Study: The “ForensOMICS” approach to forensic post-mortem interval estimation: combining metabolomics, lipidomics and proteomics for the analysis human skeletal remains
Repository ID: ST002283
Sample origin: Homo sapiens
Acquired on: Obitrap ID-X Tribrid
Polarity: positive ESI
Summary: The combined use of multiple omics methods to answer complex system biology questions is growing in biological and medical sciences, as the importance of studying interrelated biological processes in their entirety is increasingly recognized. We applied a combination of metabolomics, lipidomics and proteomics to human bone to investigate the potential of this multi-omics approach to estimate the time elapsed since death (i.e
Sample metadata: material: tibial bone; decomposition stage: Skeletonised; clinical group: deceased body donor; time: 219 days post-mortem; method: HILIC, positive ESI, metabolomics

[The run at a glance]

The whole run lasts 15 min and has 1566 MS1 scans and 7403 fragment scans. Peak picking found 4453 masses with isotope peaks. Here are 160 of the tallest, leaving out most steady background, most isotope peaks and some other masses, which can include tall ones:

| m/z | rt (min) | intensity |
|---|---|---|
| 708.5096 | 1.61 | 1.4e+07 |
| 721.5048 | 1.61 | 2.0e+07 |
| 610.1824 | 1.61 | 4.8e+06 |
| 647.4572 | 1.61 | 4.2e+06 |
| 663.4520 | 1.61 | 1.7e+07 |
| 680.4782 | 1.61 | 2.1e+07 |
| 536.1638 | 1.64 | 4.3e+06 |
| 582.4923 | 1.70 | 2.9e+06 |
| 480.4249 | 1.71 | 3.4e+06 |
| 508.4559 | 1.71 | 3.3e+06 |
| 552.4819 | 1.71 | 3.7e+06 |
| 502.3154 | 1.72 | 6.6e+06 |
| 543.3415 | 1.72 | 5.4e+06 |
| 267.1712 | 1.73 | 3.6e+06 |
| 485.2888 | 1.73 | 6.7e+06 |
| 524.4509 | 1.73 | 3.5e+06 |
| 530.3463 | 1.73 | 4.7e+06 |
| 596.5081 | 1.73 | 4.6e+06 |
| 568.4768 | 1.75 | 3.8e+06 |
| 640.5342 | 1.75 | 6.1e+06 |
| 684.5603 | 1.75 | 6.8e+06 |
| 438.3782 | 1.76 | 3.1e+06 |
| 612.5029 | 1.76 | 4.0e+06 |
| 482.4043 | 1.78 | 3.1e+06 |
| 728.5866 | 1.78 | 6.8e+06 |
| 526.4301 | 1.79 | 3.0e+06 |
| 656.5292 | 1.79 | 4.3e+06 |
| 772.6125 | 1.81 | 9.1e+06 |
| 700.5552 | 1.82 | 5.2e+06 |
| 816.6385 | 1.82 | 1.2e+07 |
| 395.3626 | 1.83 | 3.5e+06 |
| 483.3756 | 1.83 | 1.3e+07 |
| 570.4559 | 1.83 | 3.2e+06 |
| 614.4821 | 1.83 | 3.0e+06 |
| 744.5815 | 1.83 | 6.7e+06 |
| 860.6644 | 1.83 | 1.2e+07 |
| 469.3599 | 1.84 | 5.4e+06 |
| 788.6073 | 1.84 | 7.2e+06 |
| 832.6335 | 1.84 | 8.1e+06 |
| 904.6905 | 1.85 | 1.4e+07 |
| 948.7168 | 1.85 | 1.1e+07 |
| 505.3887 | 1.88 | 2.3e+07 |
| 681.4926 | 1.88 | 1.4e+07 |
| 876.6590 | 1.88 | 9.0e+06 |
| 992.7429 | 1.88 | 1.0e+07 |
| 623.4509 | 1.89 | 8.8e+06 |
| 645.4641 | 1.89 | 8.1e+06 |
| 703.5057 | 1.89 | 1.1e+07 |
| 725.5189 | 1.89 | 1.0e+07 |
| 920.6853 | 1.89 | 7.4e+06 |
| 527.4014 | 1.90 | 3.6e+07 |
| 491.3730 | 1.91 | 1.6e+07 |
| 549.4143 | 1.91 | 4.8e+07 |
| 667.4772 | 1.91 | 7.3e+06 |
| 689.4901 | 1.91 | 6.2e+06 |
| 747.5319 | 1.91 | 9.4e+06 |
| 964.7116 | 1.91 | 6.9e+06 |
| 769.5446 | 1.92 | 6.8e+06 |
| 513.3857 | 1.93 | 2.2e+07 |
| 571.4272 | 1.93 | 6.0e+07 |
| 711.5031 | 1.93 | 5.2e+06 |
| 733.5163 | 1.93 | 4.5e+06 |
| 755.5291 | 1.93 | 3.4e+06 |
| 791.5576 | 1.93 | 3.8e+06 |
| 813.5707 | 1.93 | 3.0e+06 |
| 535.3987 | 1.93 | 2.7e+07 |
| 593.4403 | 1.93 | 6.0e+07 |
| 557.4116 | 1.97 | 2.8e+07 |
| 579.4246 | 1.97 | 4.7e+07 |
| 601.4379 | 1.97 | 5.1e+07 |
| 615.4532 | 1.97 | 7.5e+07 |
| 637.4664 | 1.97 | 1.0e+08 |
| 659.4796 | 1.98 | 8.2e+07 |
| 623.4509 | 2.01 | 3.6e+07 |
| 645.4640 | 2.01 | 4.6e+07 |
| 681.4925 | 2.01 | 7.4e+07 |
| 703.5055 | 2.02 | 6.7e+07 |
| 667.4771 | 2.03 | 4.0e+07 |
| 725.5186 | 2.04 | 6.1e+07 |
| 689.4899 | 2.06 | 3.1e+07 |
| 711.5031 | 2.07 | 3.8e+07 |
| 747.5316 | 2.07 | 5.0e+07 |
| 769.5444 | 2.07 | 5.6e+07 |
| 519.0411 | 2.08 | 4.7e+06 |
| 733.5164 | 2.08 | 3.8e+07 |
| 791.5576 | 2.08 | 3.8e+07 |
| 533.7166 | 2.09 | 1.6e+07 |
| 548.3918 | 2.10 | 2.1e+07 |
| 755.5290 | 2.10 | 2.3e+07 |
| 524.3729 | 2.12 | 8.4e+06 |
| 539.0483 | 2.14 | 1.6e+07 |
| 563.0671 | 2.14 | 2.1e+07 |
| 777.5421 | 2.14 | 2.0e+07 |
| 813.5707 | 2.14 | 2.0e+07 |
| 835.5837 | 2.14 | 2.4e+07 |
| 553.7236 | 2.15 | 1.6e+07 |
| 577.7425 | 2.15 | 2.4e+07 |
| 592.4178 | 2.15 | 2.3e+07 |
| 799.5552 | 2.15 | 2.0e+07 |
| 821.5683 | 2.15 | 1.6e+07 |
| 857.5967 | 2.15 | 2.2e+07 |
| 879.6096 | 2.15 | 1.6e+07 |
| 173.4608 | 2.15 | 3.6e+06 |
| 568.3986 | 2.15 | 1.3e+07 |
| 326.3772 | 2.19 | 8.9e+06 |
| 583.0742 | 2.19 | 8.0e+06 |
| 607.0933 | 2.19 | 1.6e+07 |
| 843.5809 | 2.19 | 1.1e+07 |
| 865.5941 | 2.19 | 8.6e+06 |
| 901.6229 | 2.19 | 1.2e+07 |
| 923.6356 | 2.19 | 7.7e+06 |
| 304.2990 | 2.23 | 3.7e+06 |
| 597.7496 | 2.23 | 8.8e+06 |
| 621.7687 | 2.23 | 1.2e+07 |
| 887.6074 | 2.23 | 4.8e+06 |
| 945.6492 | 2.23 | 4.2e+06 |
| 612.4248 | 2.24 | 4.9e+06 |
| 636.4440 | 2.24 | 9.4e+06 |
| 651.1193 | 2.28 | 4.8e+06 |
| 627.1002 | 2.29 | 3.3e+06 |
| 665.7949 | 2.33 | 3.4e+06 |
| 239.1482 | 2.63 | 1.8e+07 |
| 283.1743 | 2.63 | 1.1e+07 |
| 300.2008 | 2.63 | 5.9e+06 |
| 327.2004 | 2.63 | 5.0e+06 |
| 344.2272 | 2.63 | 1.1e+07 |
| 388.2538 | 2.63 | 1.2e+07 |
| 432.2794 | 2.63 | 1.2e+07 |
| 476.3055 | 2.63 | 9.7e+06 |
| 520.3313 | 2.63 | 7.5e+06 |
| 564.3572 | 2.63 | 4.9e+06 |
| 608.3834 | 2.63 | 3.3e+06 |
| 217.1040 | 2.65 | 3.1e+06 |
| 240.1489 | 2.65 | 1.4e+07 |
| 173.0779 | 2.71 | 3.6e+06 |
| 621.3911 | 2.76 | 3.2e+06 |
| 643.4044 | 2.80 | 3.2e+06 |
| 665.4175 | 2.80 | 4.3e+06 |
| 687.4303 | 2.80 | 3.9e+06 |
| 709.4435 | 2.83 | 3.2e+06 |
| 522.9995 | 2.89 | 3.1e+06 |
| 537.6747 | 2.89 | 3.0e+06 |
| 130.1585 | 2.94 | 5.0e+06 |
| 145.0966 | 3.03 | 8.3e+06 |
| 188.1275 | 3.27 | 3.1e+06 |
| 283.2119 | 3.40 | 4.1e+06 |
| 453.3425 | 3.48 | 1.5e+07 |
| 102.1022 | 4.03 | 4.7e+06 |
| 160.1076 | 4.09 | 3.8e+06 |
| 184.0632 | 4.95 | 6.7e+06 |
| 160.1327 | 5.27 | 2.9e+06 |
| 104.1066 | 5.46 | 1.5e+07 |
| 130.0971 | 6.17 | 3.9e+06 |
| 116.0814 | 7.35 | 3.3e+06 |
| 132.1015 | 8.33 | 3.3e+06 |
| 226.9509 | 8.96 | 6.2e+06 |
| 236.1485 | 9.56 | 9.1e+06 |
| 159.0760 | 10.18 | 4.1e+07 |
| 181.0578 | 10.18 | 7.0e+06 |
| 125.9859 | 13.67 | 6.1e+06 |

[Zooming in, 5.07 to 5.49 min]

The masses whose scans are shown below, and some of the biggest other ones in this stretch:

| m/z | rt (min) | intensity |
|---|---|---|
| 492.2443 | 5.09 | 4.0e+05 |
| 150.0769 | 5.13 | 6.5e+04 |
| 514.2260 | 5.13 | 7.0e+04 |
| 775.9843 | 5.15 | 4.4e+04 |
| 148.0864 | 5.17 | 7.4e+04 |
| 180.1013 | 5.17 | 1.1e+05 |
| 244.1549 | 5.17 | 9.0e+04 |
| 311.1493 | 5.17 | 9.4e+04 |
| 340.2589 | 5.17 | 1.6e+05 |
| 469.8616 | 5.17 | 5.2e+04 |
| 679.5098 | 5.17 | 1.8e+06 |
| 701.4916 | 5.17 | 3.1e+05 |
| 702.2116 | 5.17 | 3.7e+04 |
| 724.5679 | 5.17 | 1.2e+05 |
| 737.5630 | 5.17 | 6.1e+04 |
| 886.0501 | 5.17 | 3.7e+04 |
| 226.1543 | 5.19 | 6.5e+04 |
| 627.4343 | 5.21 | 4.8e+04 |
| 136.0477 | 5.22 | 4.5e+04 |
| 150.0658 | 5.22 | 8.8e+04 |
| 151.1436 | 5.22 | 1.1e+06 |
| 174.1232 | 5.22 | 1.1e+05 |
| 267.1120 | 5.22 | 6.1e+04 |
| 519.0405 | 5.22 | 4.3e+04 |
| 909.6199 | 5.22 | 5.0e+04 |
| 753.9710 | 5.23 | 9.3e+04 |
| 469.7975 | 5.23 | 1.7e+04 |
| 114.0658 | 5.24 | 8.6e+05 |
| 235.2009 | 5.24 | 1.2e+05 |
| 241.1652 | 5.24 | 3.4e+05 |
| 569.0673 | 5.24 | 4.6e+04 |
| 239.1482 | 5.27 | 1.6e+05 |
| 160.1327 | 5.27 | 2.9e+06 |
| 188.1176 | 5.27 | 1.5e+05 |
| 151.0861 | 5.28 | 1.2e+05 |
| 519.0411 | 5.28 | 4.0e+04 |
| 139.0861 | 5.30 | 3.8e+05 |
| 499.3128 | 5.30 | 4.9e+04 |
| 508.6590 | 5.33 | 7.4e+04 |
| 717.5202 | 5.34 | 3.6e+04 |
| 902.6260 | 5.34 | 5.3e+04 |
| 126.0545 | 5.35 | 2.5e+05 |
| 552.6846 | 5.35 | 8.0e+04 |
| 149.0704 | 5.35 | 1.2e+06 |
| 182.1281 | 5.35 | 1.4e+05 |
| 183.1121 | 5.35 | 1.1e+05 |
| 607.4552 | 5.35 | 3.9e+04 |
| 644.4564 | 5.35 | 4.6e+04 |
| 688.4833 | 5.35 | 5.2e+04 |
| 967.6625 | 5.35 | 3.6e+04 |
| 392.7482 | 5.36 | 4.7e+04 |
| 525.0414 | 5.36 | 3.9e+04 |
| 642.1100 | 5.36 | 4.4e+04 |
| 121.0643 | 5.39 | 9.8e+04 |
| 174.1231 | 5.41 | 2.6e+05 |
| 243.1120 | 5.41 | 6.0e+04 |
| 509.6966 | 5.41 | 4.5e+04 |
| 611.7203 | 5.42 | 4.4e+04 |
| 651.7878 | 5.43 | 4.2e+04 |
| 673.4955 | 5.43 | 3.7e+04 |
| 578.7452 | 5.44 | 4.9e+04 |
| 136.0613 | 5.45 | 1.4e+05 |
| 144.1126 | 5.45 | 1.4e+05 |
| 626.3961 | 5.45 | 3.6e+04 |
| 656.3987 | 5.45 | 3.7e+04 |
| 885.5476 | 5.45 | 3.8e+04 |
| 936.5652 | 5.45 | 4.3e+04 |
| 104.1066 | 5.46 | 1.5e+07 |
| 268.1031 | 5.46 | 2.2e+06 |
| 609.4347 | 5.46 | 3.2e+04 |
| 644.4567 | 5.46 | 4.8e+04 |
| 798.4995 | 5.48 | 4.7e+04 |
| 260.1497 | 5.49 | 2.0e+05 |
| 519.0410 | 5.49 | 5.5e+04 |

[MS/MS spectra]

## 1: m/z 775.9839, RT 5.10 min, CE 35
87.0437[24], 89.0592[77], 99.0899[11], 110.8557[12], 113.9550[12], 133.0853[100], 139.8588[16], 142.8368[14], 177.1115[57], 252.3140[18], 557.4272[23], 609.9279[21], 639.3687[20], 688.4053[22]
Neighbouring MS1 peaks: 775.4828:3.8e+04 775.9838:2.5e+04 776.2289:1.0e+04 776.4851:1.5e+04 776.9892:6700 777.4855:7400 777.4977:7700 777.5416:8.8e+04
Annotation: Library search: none. Formula: undetermined. The spectrum may be mixed.

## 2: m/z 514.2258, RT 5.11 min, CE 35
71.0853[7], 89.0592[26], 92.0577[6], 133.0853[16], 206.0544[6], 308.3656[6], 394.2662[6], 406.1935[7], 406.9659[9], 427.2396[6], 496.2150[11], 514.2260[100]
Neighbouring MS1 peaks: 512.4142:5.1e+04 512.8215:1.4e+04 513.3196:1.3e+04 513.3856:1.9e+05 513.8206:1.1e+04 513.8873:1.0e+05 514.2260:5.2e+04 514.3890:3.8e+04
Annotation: Ion formula probably C23H33N5NaO7+. A better scan would help confirm this. The spectrum may be mixed.
Peak formulas, by exact mass:
71.0853 C5H11+
89.0592 C4H9O2+
133.0853 C6H13O3+
206.0544 C9H8N3O3+
406.1935 C18H29N3NaO6+ loss of C5H4N2O
496.2150 C23H31N5NaO6+ loss of H2O
514.2260 C23H33N5NaO7+ (precursor)

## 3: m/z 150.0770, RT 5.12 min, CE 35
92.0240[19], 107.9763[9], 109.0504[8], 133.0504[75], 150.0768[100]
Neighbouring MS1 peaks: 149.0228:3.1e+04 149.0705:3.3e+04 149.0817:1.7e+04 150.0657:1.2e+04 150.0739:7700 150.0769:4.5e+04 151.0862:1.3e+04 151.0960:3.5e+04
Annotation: Likely formula C6H7N5 ([M+H]+, ion C6H8N5+). Likely class: Imidazopyrimidines.
Peak formulas, by exact mass:
92.0240 C4H2N3+ loss of C2H6N2
109.0504 C4H5N4+ loss of C2H3N
133.0504 C6H5N4+ loss of NH3
150.0768 C6H8N5+ (precursor)
Ranked candidates for C6H7N5 [M+H]+:
2-methyl-9H-purin-6-amine, Cc1nc(N)c2nc[nH]c2n1 (13%)
not listed (87%)

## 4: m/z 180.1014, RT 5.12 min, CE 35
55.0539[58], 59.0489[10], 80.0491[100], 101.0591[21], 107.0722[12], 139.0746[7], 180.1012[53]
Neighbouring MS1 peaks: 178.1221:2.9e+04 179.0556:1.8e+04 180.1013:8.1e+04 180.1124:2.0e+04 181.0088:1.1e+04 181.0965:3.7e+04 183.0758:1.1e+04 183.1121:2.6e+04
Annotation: Likely formula C10H14NO2 ([M]+, ion C10H14NO2+).
Peak formulas, by exact mass:
55.0539 C4H7+ loss of C6H7NO2
59.0489 C3H7O+ loss of C7H7NO
80.0491 C5H6N+ loss of C5H8O2
101.0591 C5H9O2+ loss of C5H5N
107.0722 C7H9N+•
139.0746 C8H11O2+ loss of C2H3N
180.1012 C10H14NO2+ (precursor)
Ranked candidates for C10H14NO2 [M]+:
carboxybutylpyridinium, O=C(O)CCCC[n+]1ccccc1 (49%)
not listed (51%)

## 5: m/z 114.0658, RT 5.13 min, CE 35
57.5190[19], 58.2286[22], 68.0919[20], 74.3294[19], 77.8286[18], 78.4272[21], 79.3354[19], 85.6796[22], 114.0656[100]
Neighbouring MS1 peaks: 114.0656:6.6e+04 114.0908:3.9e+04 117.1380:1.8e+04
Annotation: Ion formula probably C4H8N3O+. A better scan would help confirm this.

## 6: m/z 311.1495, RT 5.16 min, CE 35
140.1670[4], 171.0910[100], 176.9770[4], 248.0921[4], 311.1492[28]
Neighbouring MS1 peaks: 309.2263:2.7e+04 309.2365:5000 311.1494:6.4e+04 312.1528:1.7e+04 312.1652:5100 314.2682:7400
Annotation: Ion formula probably C17H19N4O2+.
Peak formulas, by exact mass:
171.0910 C11H11N2+ loss of C6H8N2O2
311.1492 C17H19N4O2+ (precursor)

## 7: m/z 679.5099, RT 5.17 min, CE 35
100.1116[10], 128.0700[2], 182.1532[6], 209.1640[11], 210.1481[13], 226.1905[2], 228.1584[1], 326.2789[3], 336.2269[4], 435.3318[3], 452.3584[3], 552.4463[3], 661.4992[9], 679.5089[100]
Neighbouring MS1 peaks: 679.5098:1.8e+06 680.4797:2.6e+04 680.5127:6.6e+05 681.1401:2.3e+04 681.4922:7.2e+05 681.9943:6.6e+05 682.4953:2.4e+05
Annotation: Tentatively O=C1CCCCC(=O)NCCCCCCNC(=O)CCCCC(=O)NCCCCCCNC(=O)CCCCC(=O)NCCCCCCN1 or a related isomer (C36H66N6O6, [M+H]+). Likely class: Lactams.
Peak formulas, by exact mass:
100.1116 C6H14N+
128.0700 C6H10NO2+
182.1532 C11H20NO+
209.1640 C12H21N2O+
210.1481 C12H20NO2+
226.1905 C12H24N3O+
228.1584 C12H22NO3+
326.2789 C18H36N3O2+
336.2269 C18H30N3O3+
435.3318 C24H43N4O3+
552.4463 C30H58N5O4+ loss of C6H9NO2
661.4992 C36H65N6O5+ loss of H2O
679.5089 C36H67N6O6+ (precursor)
Ranked candidates for C36H66N6O6 [M+H]+:
O=C1CCCCC(=O)NCCCCCCNC(=O)CCCCC(=O)NCCCCCCNC(=O)CCCCC(=O)NCCCCCCN1 (35%)
not listed (65%)

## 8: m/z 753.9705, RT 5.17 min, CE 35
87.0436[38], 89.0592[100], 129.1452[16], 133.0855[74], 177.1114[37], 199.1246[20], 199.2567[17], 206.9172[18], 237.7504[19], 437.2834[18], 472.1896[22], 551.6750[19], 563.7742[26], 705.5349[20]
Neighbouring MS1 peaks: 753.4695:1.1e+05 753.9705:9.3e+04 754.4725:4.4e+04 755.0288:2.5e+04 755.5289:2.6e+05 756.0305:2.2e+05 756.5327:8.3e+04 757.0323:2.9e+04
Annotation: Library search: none. Formula: undetermined. The spectrum may be mixed.

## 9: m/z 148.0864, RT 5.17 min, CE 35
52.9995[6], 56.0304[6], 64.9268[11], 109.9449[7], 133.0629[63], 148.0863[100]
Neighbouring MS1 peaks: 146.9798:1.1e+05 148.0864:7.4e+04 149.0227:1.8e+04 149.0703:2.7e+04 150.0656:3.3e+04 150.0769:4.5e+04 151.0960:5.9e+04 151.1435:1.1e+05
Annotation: Likely formula C8H9N3 ([M+H]+, ion C8H10N3+).
Peak formulas, by exact mass:
133.0629 C7H7N3+•
148.0863 C8H10N3+ (precursor)

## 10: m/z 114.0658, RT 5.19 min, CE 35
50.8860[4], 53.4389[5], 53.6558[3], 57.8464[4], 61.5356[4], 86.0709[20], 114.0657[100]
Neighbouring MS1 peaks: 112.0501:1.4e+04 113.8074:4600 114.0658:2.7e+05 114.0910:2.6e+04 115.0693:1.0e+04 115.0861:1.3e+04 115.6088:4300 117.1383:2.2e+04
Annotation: Tentatively Creatinine, CN1CC(=O)NC1=N (C4H7N3O, [M+H]+). A better scan would help confirm this.
Peak formulas, by exact mass:
86.0709 C3H8N3+ loss of CO
114.0657 C4H8N3O+ (precursor)
Ranked candidates for C4H7N3O [M+H]+:
Creatinine, CN1CC(=O)NC1=N (55%)
not listed (45%)

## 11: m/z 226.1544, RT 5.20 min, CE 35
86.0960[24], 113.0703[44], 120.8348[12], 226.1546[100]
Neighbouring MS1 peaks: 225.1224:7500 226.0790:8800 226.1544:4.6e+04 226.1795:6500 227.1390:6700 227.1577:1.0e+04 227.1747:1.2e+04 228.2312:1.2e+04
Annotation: Ion formula probably C11H20N3O2+. Likely class: Carboxylic acids and derivatives.
Peak formulas, by exact mass:
86.0960 C5H12N+ loss of C6H8N2O2
113.0703 C5H9N2O+ loss of C6H11NO
226.1546 C11H20N3O2+ (precursor)

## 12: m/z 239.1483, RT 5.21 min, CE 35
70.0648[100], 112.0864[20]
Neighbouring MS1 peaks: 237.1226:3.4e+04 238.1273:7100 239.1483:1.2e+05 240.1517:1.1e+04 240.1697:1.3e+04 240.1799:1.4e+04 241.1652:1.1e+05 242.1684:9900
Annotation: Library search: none. Formula: undetermined.

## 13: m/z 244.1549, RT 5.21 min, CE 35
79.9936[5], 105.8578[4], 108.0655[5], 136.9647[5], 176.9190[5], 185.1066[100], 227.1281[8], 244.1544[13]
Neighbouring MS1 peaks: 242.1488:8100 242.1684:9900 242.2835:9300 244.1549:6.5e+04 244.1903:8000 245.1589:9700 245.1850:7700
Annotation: Ion formula probably C13H18N5+.
Peak formulas, by exact mass:
185.1066 C12H13N2+ loss of CH5N3
227.1281 C13H15N4+ loss of NH3
244.1544 C13H18N5+ (precursor)
Ranked candidates for C13H17N5 [M+H]+:
2-[2-(2-amino-3-methylquinolin-5-yl)ethyl]guanidine, Cc1cc2c(CCN=C(N)N)cccc2nc1N (11%)
not listed (89%)

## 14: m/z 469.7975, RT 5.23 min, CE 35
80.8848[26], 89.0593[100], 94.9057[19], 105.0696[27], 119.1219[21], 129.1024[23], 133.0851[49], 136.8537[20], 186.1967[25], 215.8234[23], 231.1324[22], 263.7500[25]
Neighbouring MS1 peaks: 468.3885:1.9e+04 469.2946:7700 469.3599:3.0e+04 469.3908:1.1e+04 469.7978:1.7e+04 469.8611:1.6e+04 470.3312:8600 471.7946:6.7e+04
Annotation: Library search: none. Formula: undetermined. The spectrum may be mixed.

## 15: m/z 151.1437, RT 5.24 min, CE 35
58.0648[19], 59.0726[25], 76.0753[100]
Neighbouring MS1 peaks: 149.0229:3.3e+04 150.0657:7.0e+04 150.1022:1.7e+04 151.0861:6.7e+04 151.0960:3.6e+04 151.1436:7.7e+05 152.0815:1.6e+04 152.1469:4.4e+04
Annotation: Composition C6H19N2O2+; not identified further. Likely class: Organonitrogen compounds.
Peak formulas, by exact mass:
58.0648 C3H8N+
76.0753 C3H10NO+ loss of C3H9NO

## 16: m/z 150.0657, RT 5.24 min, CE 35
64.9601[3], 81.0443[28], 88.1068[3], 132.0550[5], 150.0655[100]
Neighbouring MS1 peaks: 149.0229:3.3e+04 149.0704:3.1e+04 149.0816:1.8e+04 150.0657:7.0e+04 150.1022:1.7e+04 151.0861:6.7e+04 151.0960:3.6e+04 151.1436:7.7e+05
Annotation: Likely formula C7H7N3O ([M+H]+, ion C7H8N3O+).
Peak formulas, by exact mass:
81.0443 C4H5N2+ loss of C3H3NO
132.0550 C7H6N3+ loss of H2O
150.0655 C7H8N3O+ (precursor)

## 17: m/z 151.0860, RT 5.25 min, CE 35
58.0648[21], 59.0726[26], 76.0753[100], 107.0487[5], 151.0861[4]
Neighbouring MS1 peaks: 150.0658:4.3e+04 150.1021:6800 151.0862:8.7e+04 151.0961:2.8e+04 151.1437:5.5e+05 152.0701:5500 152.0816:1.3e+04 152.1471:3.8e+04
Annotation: Ion formula probably C8H11N2O+. The spectrum may be mixed.

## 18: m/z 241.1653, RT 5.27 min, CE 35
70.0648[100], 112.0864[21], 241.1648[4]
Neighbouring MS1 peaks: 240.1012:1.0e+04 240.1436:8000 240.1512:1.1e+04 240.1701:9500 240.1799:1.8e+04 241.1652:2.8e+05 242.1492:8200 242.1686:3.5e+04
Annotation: Ion formula probably C11H21N4O2+.
Peak formulas, by exact mass:
70.0648 C4H8N+ loss of C7H13N3O2
112.0864 C5H10N3+ loss of C6H11NO2
241.1648 C11H21N4O2+ (precursor)

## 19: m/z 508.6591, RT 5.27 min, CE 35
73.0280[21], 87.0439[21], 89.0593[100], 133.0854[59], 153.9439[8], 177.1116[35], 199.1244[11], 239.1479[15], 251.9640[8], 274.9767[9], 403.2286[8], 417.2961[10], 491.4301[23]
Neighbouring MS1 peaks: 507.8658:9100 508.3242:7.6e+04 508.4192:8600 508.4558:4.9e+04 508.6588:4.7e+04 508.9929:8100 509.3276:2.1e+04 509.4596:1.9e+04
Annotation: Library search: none. Formula: undetermined. The spectrum may be mixed.

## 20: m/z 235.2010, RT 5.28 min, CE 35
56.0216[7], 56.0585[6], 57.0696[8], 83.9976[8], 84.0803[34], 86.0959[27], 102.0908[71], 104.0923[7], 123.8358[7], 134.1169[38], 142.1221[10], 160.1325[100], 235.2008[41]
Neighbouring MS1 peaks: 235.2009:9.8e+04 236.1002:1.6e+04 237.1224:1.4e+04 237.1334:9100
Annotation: Tentatively 1-[2-[bis(2-hydroxypropyl)amino]ethylamino]propan-2-ol, CC(O)CNCCN(CC(C)O)CC(C)O (C11H26N2O3, [M+H]+).
Peak formulas, by exact mass:
57.0696 C4H9+ loss of C7H18N2O3
84.0803 C5H10N+
86.0959 C5H12N+ loss of C6H15NO3
102.0908 C5H12NO+ loss of C6H15NO2
134.1169 C6H16NO2+ loss of C5H11NO
142.1221 C8H16NO+
160.1325 C8H18NO2+ loss of C3H9NO
235.2008 C11H27N2O3+ (precursor)
Ranked candidates for C11H26N2O3 [M+H]+:
1-[2-[bis(2-hydroxypropyl)amino]ethylamino]propan-2-ol, CC(O)CNCCN(CC(C)O)CC(C)O (59%)
not listed (41%)

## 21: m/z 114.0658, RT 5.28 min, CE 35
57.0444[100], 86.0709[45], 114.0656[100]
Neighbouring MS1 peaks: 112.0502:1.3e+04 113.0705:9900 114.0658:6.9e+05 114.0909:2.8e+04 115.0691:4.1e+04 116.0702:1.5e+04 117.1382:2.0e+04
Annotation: Likely formula C4H7N3O ([M+H]+, ion C4H8N3O+).
Peak formulas, by exact mass:
57.0444 C2H5N2+ loss of C2H3NO
86.0709 C3H8N3+ loss of CO
114.0656 C4H8N3O+ (precursor)
Ranked candidates for C4H7N3O [M+H]+:
2-amino-3-methylimidazol-4-ol, Cn1c(O)cnc1N (12%)
Creatinine, CN1CC(=O)NC1=N (5%)
not listed (83%)

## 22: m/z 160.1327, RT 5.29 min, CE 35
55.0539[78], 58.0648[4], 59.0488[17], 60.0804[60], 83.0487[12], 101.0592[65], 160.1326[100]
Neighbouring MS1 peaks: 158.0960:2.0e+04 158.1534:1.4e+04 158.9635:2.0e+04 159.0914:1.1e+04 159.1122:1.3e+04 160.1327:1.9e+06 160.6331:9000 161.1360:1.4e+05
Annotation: Composition C8H18NO2+; not identified further. Possibly formed in the source.
Peak formulas, by exact mass:
55.0539 C4H7+ loss of C4H11NO2
58.0648 C3H8N+ loss of C5H10O2
59.0488 C3H7O+ loss of C5H11NO
60.0804 C3H10N+ loss of C5H8O2
83.0487 C5H7O+
101.0592 C5H9O2+ loss of C3H9N
160.1326 C8H18NO2+ (precursor)

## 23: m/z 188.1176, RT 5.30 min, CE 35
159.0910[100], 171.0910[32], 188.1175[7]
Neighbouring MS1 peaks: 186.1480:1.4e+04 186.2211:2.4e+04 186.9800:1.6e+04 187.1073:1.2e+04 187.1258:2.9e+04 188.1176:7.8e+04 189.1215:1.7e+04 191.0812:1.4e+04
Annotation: Likely formula C11H13N3 ([M+H]+, ion C11H14N3+).
Peak formulas, by exact mass:
159.0910 C10H11N2+ loss of CH3N
171.0910 C11H11N2+ loss of NH3
188.1175 C11H14N3+ (precursor)
Ranked candidates for C11H13N3 [M+H]+:
5-pyrrolidin-3-yl-1H-pyrrolo[2,3-b]pyridine, c1cc2cc(C3CCNC3)cnc2[nH]1 (8%)
2-[(3S)-pyrrolidin-3-yl]-1H-benzimidazole, c1ccc2[nH]c(C3CCNC3)nc2c1 (4%)
2-pyrrolidin-3-yl-1H-pyrrolo[2,3-b]pyridine, c1cnc2[nH]c(C3CCNC3)cc2c1 (4%)
not listed (84%)

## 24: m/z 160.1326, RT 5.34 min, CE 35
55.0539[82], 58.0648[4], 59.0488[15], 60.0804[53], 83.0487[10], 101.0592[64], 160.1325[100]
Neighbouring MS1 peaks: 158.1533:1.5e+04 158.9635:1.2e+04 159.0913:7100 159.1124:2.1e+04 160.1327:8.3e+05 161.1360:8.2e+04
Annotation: Composition C8H18NO2+; not identified further. Possibly formed in the source.
Peak formulas, by exact mass:
55.0539 C4H7+ loss of C4H11NO2
58.0648 C3H8N+ loss of C5H10O2
59.0488 C3H7O+ loss of C5H11NO
60.0804 C3H10N+ loss of C5H8O2
83.0487 C5H7O+
101.0592 C5H9O2+ loss of C3H9N
160.1325 C8H18NO2+ (precursor)

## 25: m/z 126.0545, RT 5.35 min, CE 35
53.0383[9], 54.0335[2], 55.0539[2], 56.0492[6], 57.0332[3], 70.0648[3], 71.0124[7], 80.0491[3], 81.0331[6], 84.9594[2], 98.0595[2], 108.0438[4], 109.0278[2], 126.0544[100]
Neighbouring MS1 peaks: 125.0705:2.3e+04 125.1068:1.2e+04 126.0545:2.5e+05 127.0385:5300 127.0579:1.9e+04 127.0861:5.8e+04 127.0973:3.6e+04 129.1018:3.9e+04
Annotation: Likely formula C6H7NO2 ([M+H]+, ion C6H8NO2+).
Peak formulas, by exact mass:
53.0383 C4H5+ loss of C2H3NO2
54.0335 C3H4N+ loss of C3H4O2
55.0539 C4H7+ loss of C2HNO2
56.0492 C3H6N+ loss of C3H2O2
57.0332 C3H5O+ loss of C3H3NO
70.0648 C4H8N+ loss of C2O2
71.0124 C3H3O2+ loss of C3H5N
80.0491 C5H6N+ loss of CH2O2
81.0331 C5H5O+ loss of CH3NO
98.0595 C5H8NO+ loss of CO
108.0438 C6H6NO+ loss of H2O
109.0278 C6H5O2+ loss of NH3
126.0544 C6H8NO2+ (precursor)
Ranked candidates for C6H7NO2 [M+H]+:
2-methyl-4H-1,4-oxazepin-5-one, CC1=CNC(=O)C=CO1 (6%)
Cc1occc(=O)c1N (in silico) (4%)
Cc1c(N)occc1=O (in silico) (3%)
not listed (87%)

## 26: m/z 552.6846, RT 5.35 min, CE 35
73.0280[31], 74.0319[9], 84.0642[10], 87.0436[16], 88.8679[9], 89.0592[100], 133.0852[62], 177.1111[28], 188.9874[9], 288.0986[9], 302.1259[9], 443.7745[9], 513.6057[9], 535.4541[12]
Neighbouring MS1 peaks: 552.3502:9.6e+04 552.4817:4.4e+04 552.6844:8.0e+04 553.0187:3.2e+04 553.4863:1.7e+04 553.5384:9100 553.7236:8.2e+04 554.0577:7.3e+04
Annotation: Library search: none. Formula: undetermined. The spectrum may be mixed.

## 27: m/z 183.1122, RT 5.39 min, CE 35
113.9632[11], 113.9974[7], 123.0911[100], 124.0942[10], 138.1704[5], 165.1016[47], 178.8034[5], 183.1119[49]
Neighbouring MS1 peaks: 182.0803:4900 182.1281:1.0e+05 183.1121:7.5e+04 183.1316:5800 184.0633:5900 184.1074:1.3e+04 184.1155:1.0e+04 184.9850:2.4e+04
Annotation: Composition C9H15N2O2+; not identified further.
Peak formulas, by exact mass:
123.0911 C7H11N2+ loss of C2H4O2
165.1016 C9H13N2O+ loss of H2O
183.1119 C9H15N2O2+ (precursor)

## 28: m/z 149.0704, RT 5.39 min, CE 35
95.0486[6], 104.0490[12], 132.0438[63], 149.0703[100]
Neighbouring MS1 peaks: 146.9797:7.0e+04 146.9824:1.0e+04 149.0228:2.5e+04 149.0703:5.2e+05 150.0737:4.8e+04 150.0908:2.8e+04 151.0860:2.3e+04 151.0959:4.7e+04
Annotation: Composition C8H9N2O+; not identified further.
Peak formulas, by exact mass:
95.0486 C6H7O+ loss of C2H2N2
104.0490 C7H6N+ loss of CH3NO
132.0438 C8H6NO+ loss of NH3
149.0703 C8H9N2O+ (precursor)

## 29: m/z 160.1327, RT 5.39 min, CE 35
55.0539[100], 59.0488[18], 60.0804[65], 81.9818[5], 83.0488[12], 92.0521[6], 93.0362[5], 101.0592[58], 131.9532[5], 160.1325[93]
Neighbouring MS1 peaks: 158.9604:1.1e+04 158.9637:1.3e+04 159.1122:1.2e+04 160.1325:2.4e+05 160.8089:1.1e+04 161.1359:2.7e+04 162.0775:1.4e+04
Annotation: Composition C8H18NO2+; not identified further.
Peak formulas, by exact mass:
55.0539 C4H7+ loss of C4H11NO2
59.0488 C3H7O+ loss of C5H11NO
60.0804 C3H10N+ loss of C5H8O2
83.0488 C5H7O+
101.0592 C5H9O2+ loss of C3H9N
160.1325 C8H18NO2+ (precursor)

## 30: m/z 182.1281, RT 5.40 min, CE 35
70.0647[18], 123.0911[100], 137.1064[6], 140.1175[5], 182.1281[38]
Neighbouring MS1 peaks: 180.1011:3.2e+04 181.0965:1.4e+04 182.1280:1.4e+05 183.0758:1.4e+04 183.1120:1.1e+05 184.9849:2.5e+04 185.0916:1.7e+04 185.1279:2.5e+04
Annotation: Composition C9H16N3O+; not identified further.
Peak formulas, by exact mass:
70.0647 C4H8N+ loss of C5H8N2O
123.0911 C7H11N2+ loss of C2H5NO
137.1064 C8H13N2+ loss of CH3NO
140.1175 C7H14N3+ loss of C2H2O
182.1281 C9H16N3O+ (precursor)

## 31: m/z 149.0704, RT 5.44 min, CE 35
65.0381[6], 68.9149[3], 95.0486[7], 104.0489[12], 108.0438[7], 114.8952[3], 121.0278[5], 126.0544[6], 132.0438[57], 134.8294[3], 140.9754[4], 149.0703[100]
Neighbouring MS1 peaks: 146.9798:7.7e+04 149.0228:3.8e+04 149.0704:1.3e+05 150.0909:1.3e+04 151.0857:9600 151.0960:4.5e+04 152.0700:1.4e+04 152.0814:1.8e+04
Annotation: Composition C8H9N2O+; not identified further.
Peak formulas, by exact mass:
65.0381 C5H5+ loss of C3H4N2O
95.0486 C6H7O+ loss of C2H2N2
104.0489 C7H6N+ loss of CH3NO
108.0438 C6H6NO+ loss of C2H3N
132.0438 C8H6NO+ loss of NH3
149.0703 C8H9N2O+ (precursor)

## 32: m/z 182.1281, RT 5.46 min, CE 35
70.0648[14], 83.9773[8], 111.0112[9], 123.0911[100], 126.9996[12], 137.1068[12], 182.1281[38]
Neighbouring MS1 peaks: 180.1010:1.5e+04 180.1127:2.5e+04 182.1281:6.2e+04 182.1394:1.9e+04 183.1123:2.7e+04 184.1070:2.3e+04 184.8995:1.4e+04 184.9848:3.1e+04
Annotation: Composition C9H16N3O+; not identified further.
Peak formulas, by exact mass:
70.0648 C4H8N+ loss of C5H8N2O
123.0911 C7H11N2+ loss of C2H5NO
137.1068 C8H13N2+ loss of CH3NO
182.1281 C9H16N3O+ (precursor)

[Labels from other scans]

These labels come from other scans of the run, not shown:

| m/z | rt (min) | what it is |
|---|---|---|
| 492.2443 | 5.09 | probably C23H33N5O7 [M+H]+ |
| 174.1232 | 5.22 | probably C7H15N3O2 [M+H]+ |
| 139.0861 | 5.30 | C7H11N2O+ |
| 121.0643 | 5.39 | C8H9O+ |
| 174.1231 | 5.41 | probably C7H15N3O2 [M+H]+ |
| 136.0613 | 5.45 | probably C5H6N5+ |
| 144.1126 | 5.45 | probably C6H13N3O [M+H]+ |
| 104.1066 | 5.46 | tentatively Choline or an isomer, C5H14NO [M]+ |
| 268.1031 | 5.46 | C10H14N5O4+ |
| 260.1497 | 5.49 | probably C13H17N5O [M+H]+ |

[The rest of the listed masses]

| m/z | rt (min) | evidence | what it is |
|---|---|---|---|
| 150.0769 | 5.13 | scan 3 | probably C6H7N5 [M+H]+ |
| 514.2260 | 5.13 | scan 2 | tentatively C23H33N5NaO7+ (the spectrum may be mixed) |
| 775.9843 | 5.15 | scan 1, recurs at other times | no label (perhaps background, or a peak's tail) |
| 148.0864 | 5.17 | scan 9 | probably C8H9N3 [M+H]+ |
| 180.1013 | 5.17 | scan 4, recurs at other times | probably C10H14NO2 [M]+ (perhaps background, or a peak's tail) |
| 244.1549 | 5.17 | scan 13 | tentatively C13H18N5+ |
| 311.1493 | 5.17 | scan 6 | tentatively C17H19N4O2+ |
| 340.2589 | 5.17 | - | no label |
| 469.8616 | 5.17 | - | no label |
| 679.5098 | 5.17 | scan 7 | tentatively O=C1CCCCC(=O)NCCCCCCNC(=O)CCCCC(=O)NCCCCCCNC(=O)CCCCC(=O)NCCCCCCN1 or an isomer, C36H66N6O6 [M+H]+, usually a lab contaminant |
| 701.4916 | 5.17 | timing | probably [M+Na]+ of the molecule that gives 679.5098 (C36H66N6O6), usually a lab contaminant |
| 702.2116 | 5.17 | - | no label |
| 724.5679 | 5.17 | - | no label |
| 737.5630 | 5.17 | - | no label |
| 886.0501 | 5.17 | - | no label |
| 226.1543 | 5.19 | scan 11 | tentatively C11H20N3O2+ |
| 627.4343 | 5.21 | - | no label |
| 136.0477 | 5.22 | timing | probably [M+Na]+ of the molecule that gives 114.0658 (tentatively Creatinine) |
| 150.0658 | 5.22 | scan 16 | probably C7H7N3O [M+H]+ |
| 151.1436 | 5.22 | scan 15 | C6H19N2O2+ |
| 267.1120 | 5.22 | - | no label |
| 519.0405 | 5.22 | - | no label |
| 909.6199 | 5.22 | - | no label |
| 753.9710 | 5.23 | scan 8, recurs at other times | no label (perhaps background, or a peak's tail) |
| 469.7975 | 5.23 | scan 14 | no label |
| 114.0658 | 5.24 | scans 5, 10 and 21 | tentatively Creatinine, C4H7N3O [M+H]+ |
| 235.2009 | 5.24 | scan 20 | tentatively 1-[2-[bis(2-hydroxypropyl)amino]ethylamino]propan-2-ol, C11H26N2O3 [M+H]+, usually a lab contaminant |
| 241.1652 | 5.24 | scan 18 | tentatively C11H21N4O2+ |
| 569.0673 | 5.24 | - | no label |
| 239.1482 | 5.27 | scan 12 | no label |
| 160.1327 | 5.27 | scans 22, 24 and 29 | C8H18NO2+ |
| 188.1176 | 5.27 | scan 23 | probably C11H13N3 [M+H]+ |
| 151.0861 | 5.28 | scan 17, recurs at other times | tentatively C8H11N2O+ (the spectrum may be mixed) (perhaps background, or a peak's tail) |
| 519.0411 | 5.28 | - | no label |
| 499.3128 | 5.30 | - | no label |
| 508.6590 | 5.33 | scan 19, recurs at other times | no label (perhaps background, or a peak's tail) |
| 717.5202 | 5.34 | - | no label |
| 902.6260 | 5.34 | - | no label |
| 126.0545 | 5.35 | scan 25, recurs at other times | probably C6H7NO2 [M+H]+ (perhaps background, or a peak's tail) |
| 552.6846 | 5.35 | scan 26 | no label |
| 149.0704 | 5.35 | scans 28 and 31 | C8H9N2O+ |
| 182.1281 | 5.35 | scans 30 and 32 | C9H16N3O+ |
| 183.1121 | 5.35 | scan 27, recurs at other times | C9H15N2O2+ (perhaps background, or a peak's tail) |
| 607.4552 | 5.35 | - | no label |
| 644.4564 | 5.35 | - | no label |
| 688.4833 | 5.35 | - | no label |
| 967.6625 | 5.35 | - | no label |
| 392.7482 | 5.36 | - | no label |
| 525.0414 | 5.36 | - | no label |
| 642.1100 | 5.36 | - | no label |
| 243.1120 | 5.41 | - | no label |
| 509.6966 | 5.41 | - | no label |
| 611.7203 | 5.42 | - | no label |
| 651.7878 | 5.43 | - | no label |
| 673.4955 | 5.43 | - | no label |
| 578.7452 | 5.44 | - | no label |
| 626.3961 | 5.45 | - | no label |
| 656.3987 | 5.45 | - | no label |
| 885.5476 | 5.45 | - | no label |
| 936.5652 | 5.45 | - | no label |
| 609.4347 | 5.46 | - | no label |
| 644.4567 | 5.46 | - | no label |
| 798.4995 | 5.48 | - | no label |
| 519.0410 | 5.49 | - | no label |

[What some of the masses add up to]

- At 5.17 min, 2 masses probably come from one molecule, tentatively O=C1CCCCC(=O)NCCCCCCNC(=O)CCCCC(=O)NCCCCCCNC(=O)CCCCC(=O)NCCCCCCN1 or an isomer (C36H66N6O6), usually a lab contaminant: 679.5098 [M+H]+ and 701.4916 [M+Na]+.
- At 5.24 min, 2 masses probably come from one molecule, tentatively Creatinine (C4H7N3O): 114.0658 [M+H]+ and 136.0477 [M+Na]+.